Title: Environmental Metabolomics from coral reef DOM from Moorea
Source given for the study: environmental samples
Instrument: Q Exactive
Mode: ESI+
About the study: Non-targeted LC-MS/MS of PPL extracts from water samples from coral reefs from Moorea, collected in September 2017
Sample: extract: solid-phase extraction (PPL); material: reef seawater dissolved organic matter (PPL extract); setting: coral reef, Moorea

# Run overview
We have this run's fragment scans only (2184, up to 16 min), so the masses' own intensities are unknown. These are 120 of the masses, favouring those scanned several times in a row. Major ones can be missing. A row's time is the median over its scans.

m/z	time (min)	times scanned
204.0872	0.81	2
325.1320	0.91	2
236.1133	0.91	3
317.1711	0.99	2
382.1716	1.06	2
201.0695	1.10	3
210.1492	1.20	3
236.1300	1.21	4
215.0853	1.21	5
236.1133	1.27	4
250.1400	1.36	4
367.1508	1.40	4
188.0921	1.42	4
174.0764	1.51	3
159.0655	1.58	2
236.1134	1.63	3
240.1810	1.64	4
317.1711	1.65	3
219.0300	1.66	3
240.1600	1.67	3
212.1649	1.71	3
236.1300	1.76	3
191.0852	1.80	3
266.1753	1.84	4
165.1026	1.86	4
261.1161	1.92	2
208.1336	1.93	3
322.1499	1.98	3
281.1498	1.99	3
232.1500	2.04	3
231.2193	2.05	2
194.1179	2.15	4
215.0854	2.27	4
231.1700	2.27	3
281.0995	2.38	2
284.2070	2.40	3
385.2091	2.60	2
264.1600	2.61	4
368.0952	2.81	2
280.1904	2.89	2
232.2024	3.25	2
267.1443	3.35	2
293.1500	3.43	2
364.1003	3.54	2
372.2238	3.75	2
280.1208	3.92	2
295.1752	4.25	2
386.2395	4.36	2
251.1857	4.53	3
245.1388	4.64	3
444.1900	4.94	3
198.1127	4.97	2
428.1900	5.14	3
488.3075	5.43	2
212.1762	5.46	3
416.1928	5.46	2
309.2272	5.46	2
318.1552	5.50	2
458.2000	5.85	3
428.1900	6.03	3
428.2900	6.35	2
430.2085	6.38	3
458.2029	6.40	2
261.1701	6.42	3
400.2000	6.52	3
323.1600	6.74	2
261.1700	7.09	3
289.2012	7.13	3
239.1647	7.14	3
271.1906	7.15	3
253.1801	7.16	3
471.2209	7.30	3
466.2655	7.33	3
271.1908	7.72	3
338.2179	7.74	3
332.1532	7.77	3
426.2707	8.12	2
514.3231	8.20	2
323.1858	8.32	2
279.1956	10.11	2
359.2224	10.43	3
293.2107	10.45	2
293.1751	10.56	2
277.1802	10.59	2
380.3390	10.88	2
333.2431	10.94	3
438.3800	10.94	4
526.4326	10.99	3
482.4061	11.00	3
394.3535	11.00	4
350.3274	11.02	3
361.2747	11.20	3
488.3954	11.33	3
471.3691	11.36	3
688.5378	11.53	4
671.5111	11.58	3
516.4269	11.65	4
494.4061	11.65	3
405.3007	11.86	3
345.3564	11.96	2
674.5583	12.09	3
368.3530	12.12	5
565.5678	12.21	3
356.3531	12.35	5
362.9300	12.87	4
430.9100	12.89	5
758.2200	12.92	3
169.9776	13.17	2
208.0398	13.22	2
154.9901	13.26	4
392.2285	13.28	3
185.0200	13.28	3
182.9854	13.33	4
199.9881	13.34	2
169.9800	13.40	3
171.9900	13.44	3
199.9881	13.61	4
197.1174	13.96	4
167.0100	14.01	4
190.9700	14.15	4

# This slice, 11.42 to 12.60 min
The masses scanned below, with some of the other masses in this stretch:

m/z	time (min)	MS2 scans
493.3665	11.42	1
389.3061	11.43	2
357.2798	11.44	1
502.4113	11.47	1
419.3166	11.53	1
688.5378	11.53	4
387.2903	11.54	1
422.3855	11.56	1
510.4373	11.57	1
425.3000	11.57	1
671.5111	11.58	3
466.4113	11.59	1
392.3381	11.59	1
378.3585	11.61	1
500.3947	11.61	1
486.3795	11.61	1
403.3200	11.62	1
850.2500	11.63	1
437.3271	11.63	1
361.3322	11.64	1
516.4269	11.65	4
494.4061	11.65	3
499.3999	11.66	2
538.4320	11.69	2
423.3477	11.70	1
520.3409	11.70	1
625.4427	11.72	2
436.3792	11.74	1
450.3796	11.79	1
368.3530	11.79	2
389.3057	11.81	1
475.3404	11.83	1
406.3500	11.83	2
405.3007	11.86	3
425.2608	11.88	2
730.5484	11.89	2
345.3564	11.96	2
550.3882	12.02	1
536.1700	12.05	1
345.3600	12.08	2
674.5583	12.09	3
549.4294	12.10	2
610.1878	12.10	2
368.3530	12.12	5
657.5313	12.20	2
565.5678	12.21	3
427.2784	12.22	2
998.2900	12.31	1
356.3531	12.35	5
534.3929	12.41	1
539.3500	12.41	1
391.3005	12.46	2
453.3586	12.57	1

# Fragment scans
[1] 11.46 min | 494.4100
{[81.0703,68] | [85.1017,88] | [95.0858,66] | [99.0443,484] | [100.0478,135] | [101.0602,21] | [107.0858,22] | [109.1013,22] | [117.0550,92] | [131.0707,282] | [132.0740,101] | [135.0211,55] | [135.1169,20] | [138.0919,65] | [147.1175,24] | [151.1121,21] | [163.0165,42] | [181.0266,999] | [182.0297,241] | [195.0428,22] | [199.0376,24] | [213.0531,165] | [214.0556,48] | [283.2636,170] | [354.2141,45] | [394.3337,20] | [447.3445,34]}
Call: By mass alone: 138.0919 C8H12NO+, 131.0707 C6H11O3+, 117.0550 C5H9O3+, 99.0443 C5H7O2+, 95.0858 C7H11+, 85.1017 C6H13+, 81.0703 C6H9+.

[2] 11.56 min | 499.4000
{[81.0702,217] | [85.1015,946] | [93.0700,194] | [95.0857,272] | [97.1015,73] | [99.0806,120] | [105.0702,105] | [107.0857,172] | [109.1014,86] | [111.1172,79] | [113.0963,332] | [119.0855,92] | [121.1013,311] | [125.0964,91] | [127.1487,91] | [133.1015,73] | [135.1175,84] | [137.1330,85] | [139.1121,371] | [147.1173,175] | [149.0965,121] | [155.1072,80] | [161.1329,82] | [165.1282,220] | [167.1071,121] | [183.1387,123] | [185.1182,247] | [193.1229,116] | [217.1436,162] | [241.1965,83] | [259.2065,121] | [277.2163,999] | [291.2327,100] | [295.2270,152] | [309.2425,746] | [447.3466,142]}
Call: Ranked ion formulas (unconfirmed): C29H55O6+, score 0.88. The first would be C29H54O6 as [M+H]+. Under C29H55O6+: fragment formulas: 447.3466 C28H47O4+, 309.2425 C19H33O3+, 295.2270 C18H31O3+, 259.2065 C18H27O+, 241.1965 C18H25+, 217.1436 C11H21O4+, 193.1229 C12H17O2+, 185.1182 C10H17O3+, 183.1387 C11H19O2+, 167.1071 C10H15O2+, 165.1282 C11H17O+, 161.1329 C12H17+, 155.1072 C9H15O2+, 149.0965 C10H13O+, 147.1173 C11H15+, 139.1121 C9H15O+, 137.1330 C10H17+, 135.1175 C10H15+, 133.1015 C10H13+, 127.1487 C9H19+, 125.0964 C8H13O+, 121.1013 C9H13+, 119.0855 C9H11+, 113.0963 C7H13O+, 111.1172 C8H15+, 109.1014 C8H13+, 107.0857 C8H11+, 105.0702 C8H9+, 99.0806 C6H11O+, 97.1015 C7H13+, 95.0857 C7H11+, 93.0700 C7H9+, 85.1015 C6H13+, 81.0702 C6H9+.

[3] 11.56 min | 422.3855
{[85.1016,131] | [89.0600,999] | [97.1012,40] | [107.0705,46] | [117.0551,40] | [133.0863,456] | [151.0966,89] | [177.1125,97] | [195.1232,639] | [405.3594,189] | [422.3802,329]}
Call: Tentatively 2-[2-[2-(2-pentadecoxyethoxy)ethoxy]ethoxy]ethanol, CCCCCCCCCCCCCCCOCCOCCOCCOCCO or a related isomer (C23H48O5, [M+NH4]+). (p = 0.51). Class: Organooxygen compounds.
Peaks: 85.1016 = C6H13+ | 97.1012 = C7H13+ | 107.0705 = C4H11O3+ | 151.0966 = C6H15O4+ | 195.1232 = C8H19O5+ | 405.3594 = C23H49O5+ loss of NH3 | 422.3802 = C23H52NO5+ precursor

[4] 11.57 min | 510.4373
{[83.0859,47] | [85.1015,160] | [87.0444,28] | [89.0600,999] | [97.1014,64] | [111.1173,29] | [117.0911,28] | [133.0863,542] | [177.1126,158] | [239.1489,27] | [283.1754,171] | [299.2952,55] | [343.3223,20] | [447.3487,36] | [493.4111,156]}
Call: Tentatively CCCCCCCCCCCCCCCOCCOCCOCCOCCOCCOCCO or a related isomer (C27H56O7, [M+NH4]+). (p = 0.51). Class: Organooxygen compounds.
Peaks: 83.0859 = C6H11+ | 85.1015 = C6H13+ | 97.1014 = C7H13+ | 283.1754 = C12H27O7+ | 493.4111 = C27H57O7+ loss of NH3

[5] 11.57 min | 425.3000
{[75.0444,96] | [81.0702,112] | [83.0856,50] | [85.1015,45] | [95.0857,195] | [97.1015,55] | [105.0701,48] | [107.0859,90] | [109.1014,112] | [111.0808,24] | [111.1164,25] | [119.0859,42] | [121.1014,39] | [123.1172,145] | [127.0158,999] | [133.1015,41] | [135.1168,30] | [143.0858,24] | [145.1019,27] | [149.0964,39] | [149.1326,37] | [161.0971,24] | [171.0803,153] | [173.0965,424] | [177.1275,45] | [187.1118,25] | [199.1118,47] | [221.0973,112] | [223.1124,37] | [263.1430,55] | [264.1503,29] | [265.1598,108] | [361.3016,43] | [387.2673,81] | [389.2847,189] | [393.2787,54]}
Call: By mass alone: 123.1172 C9H15+, 109.1014 C8H13+, 107.0859 C8H11+, 97.1015 C7H13+, 95.0857 C7H11+, 81.0702 C6H9+, 75.0444 C3H7O2+.

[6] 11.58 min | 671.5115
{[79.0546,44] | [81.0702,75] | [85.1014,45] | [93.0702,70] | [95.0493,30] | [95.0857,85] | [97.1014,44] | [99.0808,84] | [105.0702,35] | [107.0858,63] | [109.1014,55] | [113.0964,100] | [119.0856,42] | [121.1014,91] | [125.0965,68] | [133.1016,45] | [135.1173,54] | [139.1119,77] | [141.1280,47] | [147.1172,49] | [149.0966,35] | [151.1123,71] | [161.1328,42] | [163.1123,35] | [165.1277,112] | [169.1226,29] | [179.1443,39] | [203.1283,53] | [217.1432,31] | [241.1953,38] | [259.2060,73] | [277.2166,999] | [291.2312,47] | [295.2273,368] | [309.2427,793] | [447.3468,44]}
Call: Ranked ion formulas (unconfirmed): C38H71O9+, score 0.58; C39H67N4O5+, score 0.09. The first would be C38H70O9 as [M+H]+. Under C38H71O9+: assigned ions: 309.2427 C19H33O3+, 295.2273 C18H31O3+, 291.2312 C19H31O2+, 277.2166 C18H29O2+, 259.2060 C18H27O+, 203.1283 C10H19O4+, 165.1277 C11H17O+, 161.1328 C12H17+, 151.1123 C10H15O+, 147.1172 C11H15+, 141.1280 C9H17O+, 139.1119 C9H15O+, 135.1173 C10H15+, 133.1016 C10H13+, 125.0965 C8H13O+, 121.1014 C9H13+, 119.0856 C9H11+, 113.0964 C7H13O+, 109.1014 C8H13+, 107.0858 C8H11+, 99.0808 C6H11O+, 97.1014 C7H13+, 95.0857 C7H11+, 93.0702 C7H9+, 85.1014 C6H13+, 81.0702 C6H9+, 79.0546 C6H7+.

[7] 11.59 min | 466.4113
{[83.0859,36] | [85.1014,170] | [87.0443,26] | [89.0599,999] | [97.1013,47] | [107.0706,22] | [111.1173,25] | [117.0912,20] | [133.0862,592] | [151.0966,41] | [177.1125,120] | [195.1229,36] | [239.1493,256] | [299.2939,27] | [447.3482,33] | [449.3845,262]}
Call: Tentatively CCCCCCCCCCCCCCCOCCOCCOCCOCCOCCO or a related isomer (C25H52O6, [M+NH4]+). (p = 0.54). Class: Organooxygen compounds.
Peaks: 85.1014 = C6H13+ | 97.1013 = C7H13+ | 151.0966 = C6H15O4+ | 239.1493 = C10H23O6+ | 449.3845 = C25H53O6+ loss of NH3

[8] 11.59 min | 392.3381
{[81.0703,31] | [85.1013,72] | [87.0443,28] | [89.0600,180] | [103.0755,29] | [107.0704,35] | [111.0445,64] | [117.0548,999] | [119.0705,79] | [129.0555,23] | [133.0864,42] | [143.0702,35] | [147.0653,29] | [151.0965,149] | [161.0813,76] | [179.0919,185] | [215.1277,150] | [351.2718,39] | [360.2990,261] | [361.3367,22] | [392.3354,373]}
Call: Likely formula C21H42O5 ([M+NH4]+, ion C21H46NO5+). This scan alone may not settle the call. (p = 0.81).
Peaks: 85.1013 = C6H13+ | 111.0445 = C6H7O2+ | 117.0548 = C5H9O3+ | 119.0705 = C5H11O3+ | 151.0965 = C6H15O4+ | 161.0813 = C7H13O4+ | 179.0919 = C7H15O5+ | 215.1277 = C11H19O4+ | 392.3354 = C21H46NO5+ precursor
Chance of each structure for C21H42O5 [M+NH4]+: CCCCCCCCCCCCCCOCCOCCOCC(=O)OC (in silico), p=12% | none of these, p=88%

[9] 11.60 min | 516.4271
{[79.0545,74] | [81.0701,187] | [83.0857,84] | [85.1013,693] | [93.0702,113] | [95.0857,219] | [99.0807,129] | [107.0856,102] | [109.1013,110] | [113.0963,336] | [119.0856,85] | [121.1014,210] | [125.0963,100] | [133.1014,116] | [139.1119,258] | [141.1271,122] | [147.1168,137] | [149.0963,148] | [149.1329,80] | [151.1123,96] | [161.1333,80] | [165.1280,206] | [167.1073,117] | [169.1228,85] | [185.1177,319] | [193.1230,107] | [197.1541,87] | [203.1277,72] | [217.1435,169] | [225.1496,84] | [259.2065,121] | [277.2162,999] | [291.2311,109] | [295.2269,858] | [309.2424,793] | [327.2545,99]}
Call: Best ion formula, uncertain: C29H58NO6+. This ion alone may not settle the call. (p = 0.58).
Peaks: 79.0545 = C6H7+ | 81.0701 = C6H9+ | 83.0857 = C6H11+ | 85.1013 = C6H13+ | 93.0702 = C7H9+ | 95.0857 = C7H11+ | 99.0807 = C6H11O+ | 107.0856 = C8H11+ | 109.1013 = C8H13+ | 113.0963 = C7H13O+ | 119.0856 = C9H11+ | 121.1014 = C9H13+ | 125.0963 = C8H13O+ | 133.1014 = C10H13+ | 139.1119 = C9H15O+ | 141.1271 = C9H17O+ | 147.1168 = C11H15+ | 149.0963 = C10H13O+ | 149.1329 = C11H17+ | 151.1123 = C10H15O+ | 161.1333 = C12H17+ | 165.1280 = C11H17O+ | 167.1073 = C10H15O2+ | 169.1228 = C10H17O2+ | 185.1177 = C10H17O3+ | 193.1230 = C12H17O2+ | 197.1541 = C12H21O2+ | 203.1277 = C10H19O4+ | 217.1435 = C11H21O4+ | 225.1496 = C13H21O3+ | 259.2065 = C18H27O+ | 277.2162 = C18H29O2+ | 327.2545 = C19H35O4+ loss of C10H23NO2

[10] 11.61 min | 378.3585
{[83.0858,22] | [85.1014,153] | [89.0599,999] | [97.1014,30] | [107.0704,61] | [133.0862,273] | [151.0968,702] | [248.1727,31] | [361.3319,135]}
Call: Tentatively 2-[2-(2-pentadecoxyethoxy)ethoxy]ethanol, CCCCCCCCCCCCCCCOCCOCCOCCO or a related isomer (C21H44O4, [M+NH4]+). (p = 0.66). Class: Organooxygen compounds.
Peaks: 85.1014 = C6H13+ | 107.0704 = C4H11O3+ | 151.0968 = C6H15O4+ | 361.3319 = C21H45O4+ loss of NH3

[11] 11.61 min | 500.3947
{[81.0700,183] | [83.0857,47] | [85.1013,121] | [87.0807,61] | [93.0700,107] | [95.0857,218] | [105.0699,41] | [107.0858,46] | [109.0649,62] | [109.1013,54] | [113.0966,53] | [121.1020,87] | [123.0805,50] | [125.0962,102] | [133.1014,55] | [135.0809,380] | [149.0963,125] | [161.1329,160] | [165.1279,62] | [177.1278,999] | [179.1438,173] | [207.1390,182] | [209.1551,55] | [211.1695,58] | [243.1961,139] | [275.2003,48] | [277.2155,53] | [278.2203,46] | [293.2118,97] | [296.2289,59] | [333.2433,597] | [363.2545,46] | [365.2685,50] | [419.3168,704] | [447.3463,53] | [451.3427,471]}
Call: Likely formula C28H50O6 ([M+NH4]+, ion C28H54NO6+). (p = 0.89).
Peaks: 81.0700 = C6H9+ | 83.0857 = C6H11+ | 85.1013 = C6H13+ | 87.0807 = C5H11O+ | 93.0700 = C7H9+ | 95.0857 = C7H11+ | 105.0699 = C8H9+ | 107.0858 = C8H11+ | 109.0649 = C7H9O+ | 109.1013 = C8H13+ | 113.0966 = C7H13O+ | 121.1020 = C9H13+ | 123.0805 = C8H11O+ | 125.0962 = C8H13O+ | 133.1014 = C10H13+ | 135.0809 = C9H11O+ | 149.0963 = C10H13O+ | 161.1329 = C12H17+ | 165.1279 = C11H17O+ | 177.1278 = C12H17O+ | 179.1438 = C12H19O+ | 207.1390 = C13H19O2+ | 211.1695 = C13H23O2+ | 243.1961 = C14H27O3+ | 275.2003 = C18H27O2+ | 419.3168 = C26H43O4+ | 447.3463 = C28H47O4+ loss of 2 H2O + NH3 | 451.3427 = C27H47O5+

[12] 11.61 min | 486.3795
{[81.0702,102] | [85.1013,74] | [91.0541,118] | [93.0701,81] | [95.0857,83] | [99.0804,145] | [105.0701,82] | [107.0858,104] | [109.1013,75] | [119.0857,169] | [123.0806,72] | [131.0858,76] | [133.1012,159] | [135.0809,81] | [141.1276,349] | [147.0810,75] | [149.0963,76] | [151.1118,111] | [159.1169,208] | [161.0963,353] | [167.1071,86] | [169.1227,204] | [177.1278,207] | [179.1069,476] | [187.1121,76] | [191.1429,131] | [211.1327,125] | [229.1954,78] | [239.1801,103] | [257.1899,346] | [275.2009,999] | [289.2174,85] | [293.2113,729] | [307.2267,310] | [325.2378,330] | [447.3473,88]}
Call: Likely formula C27H48O6 ([M+NH4]+, ion C27H52NO6+). This scan alone may not settle the call. (p = 0.86).
Peaks: 81.0702 = C6H9+ | 85.1013 = C6H13+ | 91.0541 = C7H7+ | 93.0701 = C7H9+ | 95.0857 = C7H11+ | 99.0804 = C6H11O+ | 105.0701 = C8H9+ | 107.0858 = C8H11+ | 109.1013 = C8H13+ | 119.0857 = C9H11+ | 123.0806 = C8H11O+ | 131.0858 = C10H11+ | 133.1012 = C10H13+ | 135.0809 = C9H11O+ | 141.1276 = C9H17O+ | 147.0810 = C10H11O+ | 149.0963 = C10H13O+ | 151.1118 = C10H15O+ | 159.1169 = C12H15+ | 161.0963 = C11H13O+ | 167.1071 = C10H15O2+ | 169.1227 = C10H17O2+ | 177.1278 = C12H17O+ | 179.1069 = C11H15O2+ | 187.1121 = C13H15O+ | 191.1429 = C13H19O+ | 211.1327 = C12H19O3+ | 229.1954 = C17H25+ | 239.1801 = C18H23+ | 257.1899 = C18H25O+ | 325.2378 = C19H33O4+ loss of C8H19NO2

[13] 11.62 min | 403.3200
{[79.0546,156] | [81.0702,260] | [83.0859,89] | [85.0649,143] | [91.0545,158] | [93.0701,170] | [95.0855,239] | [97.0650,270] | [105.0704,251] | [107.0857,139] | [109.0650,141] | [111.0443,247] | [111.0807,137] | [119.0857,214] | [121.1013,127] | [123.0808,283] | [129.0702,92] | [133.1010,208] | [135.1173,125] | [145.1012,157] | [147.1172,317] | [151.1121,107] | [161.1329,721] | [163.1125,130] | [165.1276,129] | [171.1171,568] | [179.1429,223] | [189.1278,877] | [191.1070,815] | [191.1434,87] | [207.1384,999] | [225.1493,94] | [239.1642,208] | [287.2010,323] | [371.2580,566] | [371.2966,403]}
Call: By mass alone: 171.1171 C13H15+, 165.1276 C11H17O+, 163.1125 C11H15O+, 161.1329 C12H17+, 151.1121 C10H15O+, 147.1172 C11H15+, 145.1012 C11H13+, 135.1173 C10H15+, 133.1010 C10H13+, 129.0702 C10H9+, 123.0808 C8H11O+, 121.1013 C9H13+, 119.0857 C9H11+, 111.0807 C7H11O+, 111.0443 C6H7O2+, 109.0650 C7H9O+, 107.0857 C8H11+, 105.0704 C8H9+, 97.0650 C6H9O+, 95.0855 C7H11+, 93.0701 C7H9+, 91.0545 C7H7+, 85.0649 C5H9O+, 83.0859 C6H11+, 81.0702 C6H9+, 79.0546 C6H7+. Commonly read as 91.0545 (benzyl or tropylium), though other structures fit. Ranked ion formulas (unconfirmed): C26H43O3+, score 0.47.

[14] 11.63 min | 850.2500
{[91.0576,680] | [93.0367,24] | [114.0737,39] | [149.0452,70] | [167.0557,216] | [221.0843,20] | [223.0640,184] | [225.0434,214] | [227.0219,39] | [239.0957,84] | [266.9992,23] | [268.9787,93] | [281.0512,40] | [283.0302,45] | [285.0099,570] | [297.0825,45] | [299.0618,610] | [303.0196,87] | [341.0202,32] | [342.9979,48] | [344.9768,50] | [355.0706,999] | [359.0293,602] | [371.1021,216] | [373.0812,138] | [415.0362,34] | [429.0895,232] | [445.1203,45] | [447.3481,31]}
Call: Likely siloxane background ion. (p = 0.95)

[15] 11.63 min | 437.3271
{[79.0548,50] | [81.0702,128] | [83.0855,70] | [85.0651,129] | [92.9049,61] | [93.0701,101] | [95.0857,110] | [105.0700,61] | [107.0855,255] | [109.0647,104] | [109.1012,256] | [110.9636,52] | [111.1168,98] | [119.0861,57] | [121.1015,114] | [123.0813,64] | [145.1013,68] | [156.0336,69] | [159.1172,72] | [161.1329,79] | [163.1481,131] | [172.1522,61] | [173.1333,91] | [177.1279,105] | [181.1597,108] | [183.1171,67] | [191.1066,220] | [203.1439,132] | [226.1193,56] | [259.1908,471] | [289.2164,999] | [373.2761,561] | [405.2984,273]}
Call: Likely formula C26H44O5 ([M+H]+, ion C26H45O5+). (p = 0.83).
Peaks: 79.0548 = C6H7+ | 81.0702 = C6H9+ | 83.0855 = C6H11+ | 85.0651 = C5H9O+ | 93.0701 = C7H9+ | 95.0857 = C7H11+ | 105.0700 = C8H9+ | 107.0855 = C8H11+ | 109.0647 = C7H9O+ | 109.1012 = C8H13+ | 111.1168 = C8H15+ | 119.0861 = C9H11+ | 121.1015 = C9H13+ | 123.0813 = C8H11O+ | 145.1013 = C11H13+ | 159.1172 = C12H15+ | 161.1329 = C12H17+ | 163.1481 = C12H19+ | 173.1333 = C13H17+ | 177.1279 = C12H17O+ | 181.1597 = C12H21O+ | 183.1171 = C14H15+ | 191.1066 = C12H15O2+ | 203.1439 = C14H19O+ | 259.1908 = C14H27O4+ loss of C12H18O | 289.2164 = C19H29O2+ loss of C7H16O3

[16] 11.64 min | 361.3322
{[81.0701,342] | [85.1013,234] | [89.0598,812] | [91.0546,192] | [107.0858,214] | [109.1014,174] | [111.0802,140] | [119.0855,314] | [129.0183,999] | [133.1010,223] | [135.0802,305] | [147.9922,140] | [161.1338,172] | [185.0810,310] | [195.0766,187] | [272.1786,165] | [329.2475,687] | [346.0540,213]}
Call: Appears at about the same time as scan 10, and together they fit one molecule, C21H44O4, as [M+NH4]+ there and [M+H]+ here. So this ion is probably C21H45O4+.

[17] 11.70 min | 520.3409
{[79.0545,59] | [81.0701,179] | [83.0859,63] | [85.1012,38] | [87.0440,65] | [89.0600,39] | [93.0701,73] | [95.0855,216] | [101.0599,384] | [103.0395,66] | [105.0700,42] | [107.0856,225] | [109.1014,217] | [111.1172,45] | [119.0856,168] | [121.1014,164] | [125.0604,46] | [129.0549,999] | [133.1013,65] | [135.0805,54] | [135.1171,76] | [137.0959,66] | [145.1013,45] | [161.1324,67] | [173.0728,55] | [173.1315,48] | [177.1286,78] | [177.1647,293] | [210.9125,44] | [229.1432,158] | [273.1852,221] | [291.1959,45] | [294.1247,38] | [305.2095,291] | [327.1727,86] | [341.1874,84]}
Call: By mass alone: 161.1324 C12H17+, 135.1171 C10H15+, 135.0805 C9H11O+, 133.1013 C10H13+, 129.0549 C6H9O3+, 121.1014 C9H13+, 119.0856 C9H11+, 109.1014 C8H13+, 107.0856 C8H11+, 103.0395 C4H7O3+, 101.0599 C5H9O2+, 95.0855 C7H11+, 93.0701 C7H9+, 87.0440 C4H7O2+, 83.0859 C6H11+, 81.0701 C6H9+, 79.0545 C6H7+.

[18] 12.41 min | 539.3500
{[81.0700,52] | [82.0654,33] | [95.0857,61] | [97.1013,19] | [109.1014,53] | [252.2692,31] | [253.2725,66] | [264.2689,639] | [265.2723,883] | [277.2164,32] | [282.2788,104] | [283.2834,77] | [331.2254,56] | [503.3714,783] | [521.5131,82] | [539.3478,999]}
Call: By mass alone: 109.1014 C8H13+, 95.0857 C7H11+, 81.0700 C6H9+.

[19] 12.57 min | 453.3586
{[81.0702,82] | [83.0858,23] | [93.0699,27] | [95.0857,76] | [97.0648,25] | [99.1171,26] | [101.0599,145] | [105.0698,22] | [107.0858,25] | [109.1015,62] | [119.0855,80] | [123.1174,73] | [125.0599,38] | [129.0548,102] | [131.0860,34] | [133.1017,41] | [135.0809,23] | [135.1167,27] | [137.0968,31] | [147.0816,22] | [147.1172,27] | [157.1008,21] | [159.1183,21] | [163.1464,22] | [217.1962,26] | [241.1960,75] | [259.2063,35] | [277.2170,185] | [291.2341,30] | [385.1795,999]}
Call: Best ion formula, uncertain: C27H49O5+. Some main peaks are unassigned, so the spectrum may be mixed.

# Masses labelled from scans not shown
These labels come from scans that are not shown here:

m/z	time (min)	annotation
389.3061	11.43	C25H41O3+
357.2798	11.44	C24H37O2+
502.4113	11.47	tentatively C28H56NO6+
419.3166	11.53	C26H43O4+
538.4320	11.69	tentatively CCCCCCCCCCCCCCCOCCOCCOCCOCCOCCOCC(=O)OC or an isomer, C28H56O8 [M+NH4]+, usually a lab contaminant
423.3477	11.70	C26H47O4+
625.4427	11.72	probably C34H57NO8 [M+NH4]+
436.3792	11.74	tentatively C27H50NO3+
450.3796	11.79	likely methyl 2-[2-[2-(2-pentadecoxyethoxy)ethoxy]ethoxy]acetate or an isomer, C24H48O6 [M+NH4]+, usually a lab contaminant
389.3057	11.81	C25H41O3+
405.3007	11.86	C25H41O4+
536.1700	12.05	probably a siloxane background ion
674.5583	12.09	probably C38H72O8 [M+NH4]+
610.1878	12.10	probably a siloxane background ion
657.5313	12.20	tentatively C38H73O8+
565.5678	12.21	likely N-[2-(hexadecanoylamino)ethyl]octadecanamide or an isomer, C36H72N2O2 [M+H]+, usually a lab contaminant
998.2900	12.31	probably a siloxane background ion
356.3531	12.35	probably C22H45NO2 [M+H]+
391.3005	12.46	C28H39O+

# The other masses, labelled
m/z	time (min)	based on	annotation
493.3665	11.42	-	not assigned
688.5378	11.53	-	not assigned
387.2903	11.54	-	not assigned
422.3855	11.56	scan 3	tentatively 2-[2-[2-(2-pentadecoxyethoxy)ethoxy]ethoxy]ethanol or an isomer, C23H48O5 [M+NH4]+, usually a lab contaminant
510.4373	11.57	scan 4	tentatively CCCCCCCCCCCCCCCOCCOCCOCCOCCOCCOCCO or an isomer, C27H56O7 [M+NH4]+, usually a lab contaminant
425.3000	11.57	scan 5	not assigned
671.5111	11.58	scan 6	not assigned
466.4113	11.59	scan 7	tentatively CCCCCCCCCCCCCCCOCCOCCOCCOCCOCCO or an isomer, C25H52O6 [M+NH4]+, usually a lab contaminant
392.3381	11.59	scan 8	probably C21H42O5 [M+NH4]+, in a PEG-type series, so probably a contaminant
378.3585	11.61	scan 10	tentatively 2-[2-(2-pentadecoxyethoxy)ethoxy]ethanol or an isomer, C21H44O4 [M+NH4]+, usually a lab contaminant
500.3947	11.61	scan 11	probably C28H50O6 [M+NH4]+
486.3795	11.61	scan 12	probably C27H48O6 [M+NH4]+
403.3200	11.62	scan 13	not assigned
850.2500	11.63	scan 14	probably a siloxane background ion
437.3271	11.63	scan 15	probably C26H44O5 [M+H]+
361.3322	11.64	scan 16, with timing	probably [M+H]+ of the molecule that gives 378.3585 (tentatively 2-[2-(2-pentadecoxyethoxy)ethoxy]ethanol or an isomer), usually a lab contaminant
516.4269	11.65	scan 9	tentatively C29H58NO6+
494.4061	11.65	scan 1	not assigned
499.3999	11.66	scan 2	not assigned
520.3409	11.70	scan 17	not assigned
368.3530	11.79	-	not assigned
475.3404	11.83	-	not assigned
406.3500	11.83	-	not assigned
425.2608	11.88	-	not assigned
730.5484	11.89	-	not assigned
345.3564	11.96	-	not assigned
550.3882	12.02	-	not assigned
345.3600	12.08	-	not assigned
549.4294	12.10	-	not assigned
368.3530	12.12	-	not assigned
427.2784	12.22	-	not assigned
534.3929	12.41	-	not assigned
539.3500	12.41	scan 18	not assigned
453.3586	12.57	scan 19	tentatively C27H49O5+ (the spectrum may be mixed)

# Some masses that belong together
- At 11.61 min, 2 masses probably come from one molecule, tentatively 2-[2-(2-pentadecoxyethoxy)ethoxy]ethanol or an isomer (C21H44O4), usually a lab contaminant: 378.3585 [M+NH4]+ and 361.3322 [M+H]+.